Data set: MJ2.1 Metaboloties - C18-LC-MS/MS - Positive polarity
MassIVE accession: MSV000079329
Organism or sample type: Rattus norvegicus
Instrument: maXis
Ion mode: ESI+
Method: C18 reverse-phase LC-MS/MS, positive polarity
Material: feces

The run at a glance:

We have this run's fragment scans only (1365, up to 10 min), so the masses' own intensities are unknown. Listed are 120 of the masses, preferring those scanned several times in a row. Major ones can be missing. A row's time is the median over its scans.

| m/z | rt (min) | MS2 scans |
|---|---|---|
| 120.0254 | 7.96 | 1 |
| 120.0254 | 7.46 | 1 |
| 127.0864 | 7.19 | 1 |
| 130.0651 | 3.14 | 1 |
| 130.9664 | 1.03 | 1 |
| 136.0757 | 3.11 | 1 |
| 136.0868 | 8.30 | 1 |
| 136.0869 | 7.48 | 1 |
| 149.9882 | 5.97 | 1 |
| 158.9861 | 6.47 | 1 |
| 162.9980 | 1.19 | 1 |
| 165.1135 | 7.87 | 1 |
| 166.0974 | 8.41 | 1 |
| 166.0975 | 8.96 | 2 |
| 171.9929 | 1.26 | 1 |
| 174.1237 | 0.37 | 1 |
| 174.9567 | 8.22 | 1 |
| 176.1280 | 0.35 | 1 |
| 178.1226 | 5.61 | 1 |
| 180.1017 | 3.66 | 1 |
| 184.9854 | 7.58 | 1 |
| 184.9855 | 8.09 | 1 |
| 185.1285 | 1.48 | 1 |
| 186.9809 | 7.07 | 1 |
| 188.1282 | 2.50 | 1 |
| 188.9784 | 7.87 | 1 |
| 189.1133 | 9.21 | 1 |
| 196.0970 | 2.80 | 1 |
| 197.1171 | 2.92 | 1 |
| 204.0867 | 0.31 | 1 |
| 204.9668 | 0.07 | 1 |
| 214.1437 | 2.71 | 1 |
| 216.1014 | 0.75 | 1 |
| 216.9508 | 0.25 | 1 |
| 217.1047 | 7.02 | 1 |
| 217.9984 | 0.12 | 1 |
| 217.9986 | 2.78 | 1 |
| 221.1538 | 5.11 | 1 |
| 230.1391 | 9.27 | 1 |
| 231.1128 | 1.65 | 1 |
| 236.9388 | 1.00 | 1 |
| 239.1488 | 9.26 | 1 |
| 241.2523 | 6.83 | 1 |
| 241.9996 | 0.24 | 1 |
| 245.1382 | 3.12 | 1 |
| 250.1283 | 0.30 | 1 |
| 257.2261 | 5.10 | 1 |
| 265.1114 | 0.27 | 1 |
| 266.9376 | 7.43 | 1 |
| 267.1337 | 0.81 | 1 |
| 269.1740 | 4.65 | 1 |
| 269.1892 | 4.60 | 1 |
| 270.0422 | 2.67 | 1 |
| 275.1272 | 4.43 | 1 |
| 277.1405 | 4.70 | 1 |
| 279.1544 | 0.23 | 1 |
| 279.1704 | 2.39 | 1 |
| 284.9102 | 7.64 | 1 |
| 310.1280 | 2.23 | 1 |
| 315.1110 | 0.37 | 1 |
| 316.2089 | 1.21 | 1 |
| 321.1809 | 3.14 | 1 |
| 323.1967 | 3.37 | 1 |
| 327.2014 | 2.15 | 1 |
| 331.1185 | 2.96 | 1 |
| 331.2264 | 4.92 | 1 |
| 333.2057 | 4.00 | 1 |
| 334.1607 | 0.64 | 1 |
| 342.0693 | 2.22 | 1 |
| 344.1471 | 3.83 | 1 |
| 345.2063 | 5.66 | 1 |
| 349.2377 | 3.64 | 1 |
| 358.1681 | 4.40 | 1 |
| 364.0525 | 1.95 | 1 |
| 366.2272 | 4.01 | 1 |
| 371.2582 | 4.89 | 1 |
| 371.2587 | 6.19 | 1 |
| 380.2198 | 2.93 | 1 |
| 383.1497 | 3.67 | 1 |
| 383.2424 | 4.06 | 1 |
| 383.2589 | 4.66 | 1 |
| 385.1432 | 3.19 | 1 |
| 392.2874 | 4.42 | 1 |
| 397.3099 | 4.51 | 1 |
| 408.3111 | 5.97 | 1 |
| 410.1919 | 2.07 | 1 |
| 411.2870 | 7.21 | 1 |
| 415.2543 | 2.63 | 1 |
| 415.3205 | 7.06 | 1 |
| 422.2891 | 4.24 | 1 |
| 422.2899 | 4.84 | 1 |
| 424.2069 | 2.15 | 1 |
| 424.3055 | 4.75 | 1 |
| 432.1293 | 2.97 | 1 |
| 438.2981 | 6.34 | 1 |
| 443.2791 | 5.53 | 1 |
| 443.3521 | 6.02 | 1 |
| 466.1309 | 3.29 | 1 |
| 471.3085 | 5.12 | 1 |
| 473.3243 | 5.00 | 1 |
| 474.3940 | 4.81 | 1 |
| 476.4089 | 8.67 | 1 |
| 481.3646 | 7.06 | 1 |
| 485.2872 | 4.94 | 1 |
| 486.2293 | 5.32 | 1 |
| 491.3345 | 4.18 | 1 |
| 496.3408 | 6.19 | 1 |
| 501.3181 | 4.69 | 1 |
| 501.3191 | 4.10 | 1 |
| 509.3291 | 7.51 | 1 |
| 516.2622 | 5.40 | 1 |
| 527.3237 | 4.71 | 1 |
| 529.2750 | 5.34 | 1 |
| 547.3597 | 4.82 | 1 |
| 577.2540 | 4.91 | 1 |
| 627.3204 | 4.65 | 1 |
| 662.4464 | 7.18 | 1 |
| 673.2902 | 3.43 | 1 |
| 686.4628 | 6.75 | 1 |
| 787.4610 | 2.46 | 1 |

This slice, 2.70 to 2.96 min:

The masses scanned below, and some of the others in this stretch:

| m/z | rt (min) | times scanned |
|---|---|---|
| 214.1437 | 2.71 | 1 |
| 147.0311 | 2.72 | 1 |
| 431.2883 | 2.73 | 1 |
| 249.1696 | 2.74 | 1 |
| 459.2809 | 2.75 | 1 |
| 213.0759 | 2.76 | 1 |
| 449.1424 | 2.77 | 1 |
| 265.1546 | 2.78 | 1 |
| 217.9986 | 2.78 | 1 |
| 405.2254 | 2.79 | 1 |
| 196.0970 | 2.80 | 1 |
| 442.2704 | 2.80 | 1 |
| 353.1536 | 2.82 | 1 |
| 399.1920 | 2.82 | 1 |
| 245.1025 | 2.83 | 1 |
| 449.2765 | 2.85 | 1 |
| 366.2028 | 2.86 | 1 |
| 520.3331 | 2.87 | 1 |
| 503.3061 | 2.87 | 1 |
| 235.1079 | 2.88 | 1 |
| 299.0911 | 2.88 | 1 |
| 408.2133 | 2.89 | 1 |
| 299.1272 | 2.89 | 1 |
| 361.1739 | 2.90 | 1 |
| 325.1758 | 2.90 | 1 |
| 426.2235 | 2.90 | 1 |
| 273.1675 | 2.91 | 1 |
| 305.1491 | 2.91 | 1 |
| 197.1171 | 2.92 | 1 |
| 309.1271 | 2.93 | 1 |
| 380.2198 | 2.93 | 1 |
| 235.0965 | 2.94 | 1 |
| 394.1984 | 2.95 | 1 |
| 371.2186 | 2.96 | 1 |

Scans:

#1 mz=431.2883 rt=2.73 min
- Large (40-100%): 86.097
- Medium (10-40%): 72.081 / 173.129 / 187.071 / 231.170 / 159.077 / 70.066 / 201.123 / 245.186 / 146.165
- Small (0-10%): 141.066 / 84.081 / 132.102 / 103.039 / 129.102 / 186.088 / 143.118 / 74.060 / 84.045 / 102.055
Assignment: C20H39N4O6+; most likely C20H38N4O6 as [M+H]+. No structure assigned. Estimated probability 0.93.
Assigned peaks: 70.066: C4H8N+; 72.081: C4H10N+; 84.081: C5H10N+; 86.097: C5H12N+; 103.039: C4H7O3+; 129.102: C6H13N2O+; 132.102: C6H14NO2+; 141.066: C6H9N2O2+; 146.165: C7H20N3+; 159.077: C6H11N2O3+; 173.129: C8H17N2O2+; 187.071: C7H11N2O4+; 201.123: C9H17N2O3+; 231.170: C11H23N2O3+; 245.186: C12H25N2O3+ loss of C8H14N2O3

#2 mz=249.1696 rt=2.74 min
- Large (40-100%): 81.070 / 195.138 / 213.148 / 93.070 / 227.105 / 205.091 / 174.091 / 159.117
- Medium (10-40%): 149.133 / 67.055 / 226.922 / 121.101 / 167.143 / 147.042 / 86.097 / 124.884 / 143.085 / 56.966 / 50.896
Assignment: Neutral losses: 2 H2O to 213.148, 3 H2O to 195.138. Low-mass fragments fit 159.117 C12H15+, 86.097 C5H12N+, 67.055 C5H7+.

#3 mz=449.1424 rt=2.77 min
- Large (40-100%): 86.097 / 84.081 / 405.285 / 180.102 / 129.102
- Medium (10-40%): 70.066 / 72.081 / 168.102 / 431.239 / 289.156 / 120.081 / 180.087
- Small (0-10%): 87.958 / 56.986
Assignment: Low-mass fragments fit 120.081 C8H10N+, 86.097 C5H12N+, 84.081 C5H10N+, 72.081 C4H10N+, 70.066 C4H8N+.

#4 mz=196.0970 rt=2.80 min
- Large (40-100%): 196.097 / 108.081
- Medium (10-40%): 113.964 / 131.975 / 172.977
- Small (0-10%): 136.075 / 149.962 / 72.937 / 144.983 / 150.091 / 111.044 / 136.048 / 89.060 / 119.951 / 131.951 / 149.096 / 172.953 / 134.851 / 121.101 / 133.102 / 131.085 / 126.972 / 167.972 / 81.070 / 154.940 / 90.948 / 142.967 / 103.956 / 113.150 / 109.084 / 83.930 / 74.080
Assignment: C10H14NO3+; most likely C10H13NO3 as [M+H]+. No structure assigned. Estimated probability 0.81.
Assigned peaks: 89.060: C4H9O2+ loss of C6H5NO; 108.081: C7H10N+ loss of C3H4O3; 111.044: C6H7O2+ loss of C4H7NO; 121.101: C9H13+ loss of CHNO3; 136.075: C8H10NO+ loss of C2H4O2; 150.091: C9H12NO+ loss of CH2O2; 196.097: precursor
Structure candidates for C10H13NO3 [M+H]+, most likely first: 3-(5-formyl-2,4-dimethyl-1H-pyrrol-3-yl)propanoic acid, Cc1[nH]c(C=O)c(C)c1CCC(=O)O: 50%; methyl 3-(2-formyl-4-methyl-1H-pyrrol-3-yl)propanoate, COC(=O)CCc1c(C)c[nH]c1C=O: 7%; 3-(4-ethyl-5-formyl-1H-pyrrol-3-yl)propanoic acid, CCc1c(CCC(=O)O)c[nH]c1C=O: 6%; none of these: 37%

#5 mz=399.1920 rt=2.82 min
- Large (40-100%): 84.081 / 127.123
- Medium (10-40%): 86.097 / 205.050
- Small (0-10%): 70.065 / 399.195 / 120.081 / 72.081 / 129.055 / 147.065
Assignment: C22H27N2O5+; most likely C22H26N2O5 as [M+H]+. No structure assigned. Estimated probability 0.79.
Assigned peaks: 70.065: C4H8N+; 72.081: C4H10N+; 84.081: C5H10N+; 86.097: C5H12N+; 120.081: C8H10N+; 127.123: C7H15N2+; 205.050: C11H9O4+ loss of C11H18N2O; 399.195: precursor
Structure candidates for C22H26N2O5 [M+H]+, most likely first: CN1CCN(CCOc2cc(O)c3c(c2)OC(c2ccc(O)cc2)CC3=O)CC1 (in silico): 16%; none of these: 84%

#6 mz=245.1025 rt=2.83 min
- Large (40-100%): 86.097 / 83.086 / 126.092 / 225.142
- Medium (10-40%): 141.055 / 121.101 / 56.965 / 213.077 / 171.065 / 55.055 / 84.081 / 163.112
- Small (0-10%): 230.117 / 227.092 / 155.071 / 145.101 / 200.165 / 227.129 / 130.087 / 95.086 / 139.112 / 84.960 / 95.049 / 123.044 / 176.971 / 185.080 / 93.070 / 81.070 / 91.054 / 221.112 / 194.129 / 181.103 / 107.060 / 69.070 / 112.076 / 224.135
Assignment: Neutral losses: CH4O to 213.077. Low-mass fragments fit 155.071 C8H11O3+, 141.055 C7H9O3+, 126.092 C7H12NO+, 123.044 C7H7O2+, 107.060 C6H7N2+, 95.086 C7H11+, 93.070 C7H9+, 91.054 C7H7+, 86.097 C5H12N+, 84.081 C5H10N+, 83.086 C6H11+, 81.070 C6H9+, 69.070 C5H9+, 55.055 C4H7+.

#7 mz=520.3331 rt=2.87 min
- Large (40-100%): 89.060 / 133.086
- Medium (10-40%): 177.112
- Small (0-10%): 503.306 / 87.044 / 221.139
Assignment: Neutral formula C22H46O12 ([M+NH4]+); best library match undecaethylene glycol, SMILES OCCOCCOCCOCCOCCOCCOCCOCCOCCOCCOCCO. Class: Organooxygen compounds.
Assigned peaks: 87.044: C4H7O2+; 89.060: C4H9O2+ (piece *CCOCCO); 133.086: C6H13O3+ (piece *CCOCCOCCO); 177.112: C8H17O4+ (piece *CCOCCOCCOCCO); 221.139: C10H21O5+ (piece *CCOCCOCCOCCOCCO); 503.306: C22H47O12+ loss of NH3

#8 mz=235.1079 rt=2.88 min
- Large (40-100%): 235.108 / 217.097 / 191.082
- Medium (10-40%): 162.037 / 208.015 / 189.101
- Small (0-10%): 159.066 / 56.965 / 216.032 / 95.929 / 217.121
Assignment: Best ion formula, uncertain: C12H15N2O3+. Possibly formed in the source. Estimated probability 0.61.
Assigned peaks: 189.101: C11H13N2O+ loss of CH2O2; 191.082: C10H11N2O2+ loss of C2H4O; 217.097: C12H13N2O2+ loss of H2O; 235.108: precursor

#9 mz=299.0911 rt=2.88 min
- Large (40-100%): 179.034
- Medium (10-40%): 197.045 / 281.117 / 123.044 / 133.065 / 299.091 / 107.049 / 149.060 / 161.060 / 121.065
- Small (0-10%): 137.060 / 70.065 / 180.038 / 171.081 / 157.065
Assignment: Ion formula C17H15O5+; adduct and structure open. Estimated probability 0.99.
Assigned peaks: 107.049: C7H7O+ loss of C10H8O4; 121.065: C8H9O+ loss of C9H6O4; 123.044: C7H7O2+ loss of C10H8O3; 133.065: C9H9O+ loss of C8H6O4; 137.060: C8H9O2+ loss of C9H6O3; 149.060: C9H9O2+ loss of C8H6O3; 161.060: C10H9O2+ loss of C7H6O3; 179.034: C9H7O4+ loss of C8H8O; 197.045: C9H9O5+ loss of C8H6; 299.091: precursor

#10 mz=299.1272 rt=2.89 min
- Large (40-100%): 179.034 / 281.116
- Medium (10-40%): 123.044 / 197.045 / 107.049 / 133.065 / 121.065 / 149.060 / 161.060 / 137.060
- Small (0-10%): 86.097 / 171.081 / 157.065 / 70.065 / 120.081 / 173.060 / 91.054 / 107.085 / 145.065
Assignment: C18H19O4+; most likely C18H18O4 as [M+H]+. No structure assigned. Estimated probability 0.76.
Assigned peaks: 107.049: C7H7O+ loss of C11H12O3; 121.065: C8H9O+ loss of C10H10O3; 123.044: C7H7O2+ loss of C11H12O2; 133.065: C9H9O+ loss of C9H10O3; 137.060: C8H9O2+ loss of C10H10O2; 149.060: C9H9O2+ loss of C9H10O2; 157.065: C11H9O+ loss of C7H10O3; 161.060: C10H9O2+ loss of C8H10O2; 171.081: C12H11O+ loss of C6H8O3; 179.034: C9H7O4+ loss of C9H12; 281.116: C18H17O3+ loss of H2O
Structure candidates for C18H18O4 [M+H]+, most likely first: Enterolactone, O=C1OCC(Cc2cccc(O)c2)C1Cc1cccc(O)c1: 39%; none of these: 61%

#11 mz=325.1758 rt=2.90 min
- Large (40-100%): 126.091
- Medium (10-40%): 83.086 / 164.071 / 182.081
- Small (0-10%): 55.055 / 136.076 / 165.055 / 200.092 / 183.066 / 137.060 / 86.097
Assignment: Best ion formula, uncertain: C16H25N2O5+. Estimated probability 0.58.
Assigned peaks: 55.055: C4H7+; 83.086: C6H11+; 126.091: C7H12NO+ loss of C9H13NO4; 136.076: C8H10NO+ loss of C8H15NO4; 164.071: C9H10NO2+ loss of C7H15NO3; 165.055: C9H9O3+ loss of C7H16N2O2; 182.081: C9H12NO3+ loss of C7H13NO2; 200.092: C9H14NO4+ loss of C7H11NO

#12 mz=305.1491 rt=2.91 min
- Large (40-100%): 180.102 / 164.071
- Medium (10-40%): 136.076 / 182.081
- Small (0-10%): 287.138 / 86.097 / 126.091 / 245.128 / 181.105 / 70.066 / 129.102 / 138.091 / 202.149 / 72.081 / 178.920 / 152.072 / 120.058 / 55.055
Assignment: Best ion formula, uncertain: C16H21N2O4+. Estimated probability 0.73.
Assigned peaks: 70.066: C4H8N+; 72.081: C4H10N+; 86.097: C5H12N+; 126.091: C7H12NO+ loss of C9H9NO3; 129.102: C6H13N2O+ loss of C10H8O3; 136.076: C8H10NO+ loss of C8H11NO3; 138.091: C8H12NO+ loss of C8H9NO3; 164.071: C9H10NO2+ loss of C7H11NO2; 180.102: C10H14NO2+ loss of C6H7NO2; 182.081: C9H12NO3+ loss of C7H9NO; 245.128: C14H17N2O2+ loss of C2H4O2; 287.138: C16H19N2O3+ loss of H2O

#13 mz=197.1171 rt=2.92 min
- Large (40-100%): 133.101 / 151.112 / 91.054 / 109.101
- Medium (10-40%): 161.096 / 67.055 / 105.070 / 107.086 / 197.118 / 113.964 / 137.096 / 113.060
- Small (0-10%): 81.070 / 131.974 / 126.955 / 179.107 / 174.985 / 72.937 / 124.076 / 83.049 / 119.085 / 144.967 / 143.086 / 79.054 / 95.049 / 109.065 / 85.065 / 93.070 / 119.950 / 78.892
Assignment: Ion formula C11H17O3+; adduct and structure open. Estimated probability 1.00.
Assigned peaks: 67.055: C5H7+ loss of C6H10O3; 79.054: C6H7+ loss of C5H10O3; 81.070: C6H9+ loss of C5H8O3; 83.049: C5H7O+ loss of C6H10O2; 85.065: C5H9O+ loss of C6H8O2; 91.054: C7H7+ loss of C4H10O3; 93.070: C7H9+ loss of C4H8O3; 95.049: C6H7O+ loss of C5H10O2; 105.070: C8H9+ loss of C3H8O3; 107.086: C8H11+ loss of C3H6O3; 109.065: C7H9O+ loss of C4H8O2; 109.101: C8H13+ loss of C3H4O3; 113.060: C6H9O2+ loss of C5H8O; 119.085: C9H11+ loss of C2H6O3; 133.101: C10H13+ loss of CH2O2 + H2O; 137.096: C9H13O+ loss of C2H4O2; 143.086: C11H11+ loss of 3 H2O; 151.112: C10H15O+ loss of CH2O2; 161.096: C11H13O+ loss of 2 H2O; 179.107: C11H15O2+ loss of H2O; 197.118: precursor
Structure candidates for C11H16O3 [M+H]+, most likely first: Loliolide, CC1(C)CC(O)CC2(C)OC(=O)C=C12: 26%; 1-oxacyclododec-9-ene-2,12-dione, O=C1CC=CCCCCCCC(=O)O1: 4%; none of these: 70%

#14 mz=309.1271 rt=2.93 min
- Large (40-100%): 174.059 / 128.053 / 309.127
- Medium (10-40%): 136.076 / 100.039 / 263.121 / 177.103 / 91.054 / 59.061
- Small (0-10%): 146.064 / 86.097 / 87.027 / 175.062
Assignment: [M+H]+ of C15H20N2O3S, probably benzylpenilloic acid, CC1(C)SC(CNC(=O)Cc2ccccc2)NC1C(=O)O. Estimated probability 0.77. Likely class: Carboxylic acids and derivatives.
Assigned peaks: 59.061: C2H7N2+; 86.097: C5H12N+; 91.054: C7H7+ benzyl/tropylium; 100.039: C4H6NO2+; 128.053: C6H10NS+ loss of C9H11NO3; 136.076: C8H10NO+ (piece *NC(=O)Cc1ccccc1); 146.064: C6H12NOS+ loss of C9H9NO2; 174.059: C7H12NO2S+ (piece *CC1NC(C(=O)O)C(C)(C)S1); 177.103: C10H13N2O+ loss of C5H8O2S; 263.121: C14H19N2OS+ loss of CH2O2; 309.127: precursor
Structure candidates for C15H20N2O3S [M+H]+, most likely first: benzylpenilloic acid, CC1(C)SC(CNC(=O)Cc2ccccc2)NC1C(=O)O: 77%; none of these: 23%

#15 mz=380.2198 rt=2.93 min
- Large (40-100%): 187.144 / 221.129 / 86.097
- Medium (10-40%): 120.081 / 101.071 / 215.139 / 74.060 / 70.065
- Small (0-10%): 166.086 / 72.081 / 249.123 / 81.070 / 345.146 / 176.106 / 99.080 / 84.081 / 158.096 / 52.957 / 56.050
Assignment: C19H30N3O5+; most likely C19H29N3O5 as [M+H]+. No structure assigned. Estimated probability 0.99. Likely class: Polypeptides.
Assigned peaks: 70.065: C4H8N+; 72.081: C4H10N+; 74.060: C3H8NO+; 81.070: C6H9+; 86.097: C5H12N+; 99.080: C6H11O+; 101.071: C4H9N2O+; 120.081: C8H10N+; 166.086: C9H12NO2+; 187.144: C9H19N2O2+ loss of C10H11NO3; 215.139: C10H19N2O3+ loss of C9H11NO2; 221.129: C12H17N2O2+ loss of C7H13NO3; 249.123: C13H17N2O3+ loss of C6H13NO2
Structure candidates for C19H29N3O5 [M+H]+, most likely first: Thr-Phe-Ile, CCC(C)C(NC(=O)C(Cc1ccccc1)NC(=O)C(N)C(C)O)C(=O)O: 16%; Thr-Phe-Leu, CC(C)CC(NC(=O)C(Cc1ccccc1)NC(=O)C(N)C(C)O)C(=O)O: 5%; none of these: 79%

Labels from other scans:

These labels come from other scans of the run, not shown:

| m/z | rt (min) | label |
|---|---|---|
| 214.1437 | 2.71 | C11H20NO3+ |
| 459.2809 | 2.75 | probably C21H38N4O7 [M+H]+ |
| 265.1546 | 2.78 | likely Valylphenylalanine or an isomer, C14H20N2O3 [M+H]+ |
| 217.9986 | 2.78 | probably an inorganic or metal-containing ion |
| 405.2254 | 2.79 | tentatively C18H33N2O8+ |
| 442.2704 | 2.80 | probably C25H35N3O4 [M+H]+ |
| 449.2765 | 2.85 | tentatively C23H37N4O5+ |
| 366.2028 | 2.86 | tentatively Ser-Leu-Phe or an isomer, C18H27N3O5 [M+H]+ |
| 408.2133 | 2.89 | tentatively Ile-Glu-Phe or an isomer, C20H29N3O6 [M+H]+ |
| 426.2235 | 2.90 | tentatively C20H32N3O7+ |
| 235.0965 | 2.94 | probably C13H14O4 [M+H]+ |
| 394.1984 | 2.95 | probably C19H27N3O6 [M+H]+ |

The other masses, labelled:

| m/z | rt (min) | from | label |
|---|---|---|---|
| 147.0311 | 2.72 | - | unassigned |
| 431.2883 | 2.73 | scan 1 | probably C20H38N4O6 [M+H]+ |
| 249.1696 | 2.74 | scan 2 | unassigned |
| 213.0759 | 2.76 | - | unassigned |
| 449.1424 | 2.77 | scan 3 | unassigned |
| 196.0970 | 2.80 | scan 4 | probably C10H13NO3 [M+H]+ |
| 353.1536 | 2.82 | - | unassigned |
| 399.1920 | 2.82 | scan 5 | probably C22H26N2O5 [M+H]+ |
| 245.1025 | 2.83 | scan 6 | unassigned |
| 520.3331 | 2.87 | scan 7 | putatively undecaethylene glycol, C22H46O12 [M+NH4]+, usually a lab contaminant |
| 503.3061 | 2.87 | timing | probably [M+H]+ of the molecule that gives 520.3331 (putatively undecaethylene glycol), usually a lab contaminant |
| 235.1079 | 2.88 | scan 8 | tentatively C12H15N2O3+ |
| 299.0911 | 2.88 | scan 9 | C17H15O5+ |
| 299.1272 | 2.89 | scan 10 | probably C18H18O4 [M+H]+ |
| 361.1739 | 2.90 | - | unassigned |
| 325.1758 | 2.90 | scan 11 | tentatively C16H25N2O5+ |
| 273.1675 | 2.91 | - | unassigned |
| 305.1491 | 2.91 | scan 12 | tentatively C16H21N2O4+ |
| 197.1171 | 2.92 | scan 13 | C11H17O3+ |
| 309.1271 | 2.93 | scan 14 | likely benzylpenilloic acid, C15H20N2O3S [M+H]+ |
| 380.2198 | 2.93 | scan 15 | probably C19H29N3O5 [M+H]+ |
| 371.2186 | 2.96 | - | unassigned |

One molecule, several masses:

- At 2.87 min, 2 masses probably come from one molecule, putatively undecaethylene glycol (C22H46O12), usually a lab contaminant: 520.3331 [M+NH4]+ and 503.3061 [M+H]+.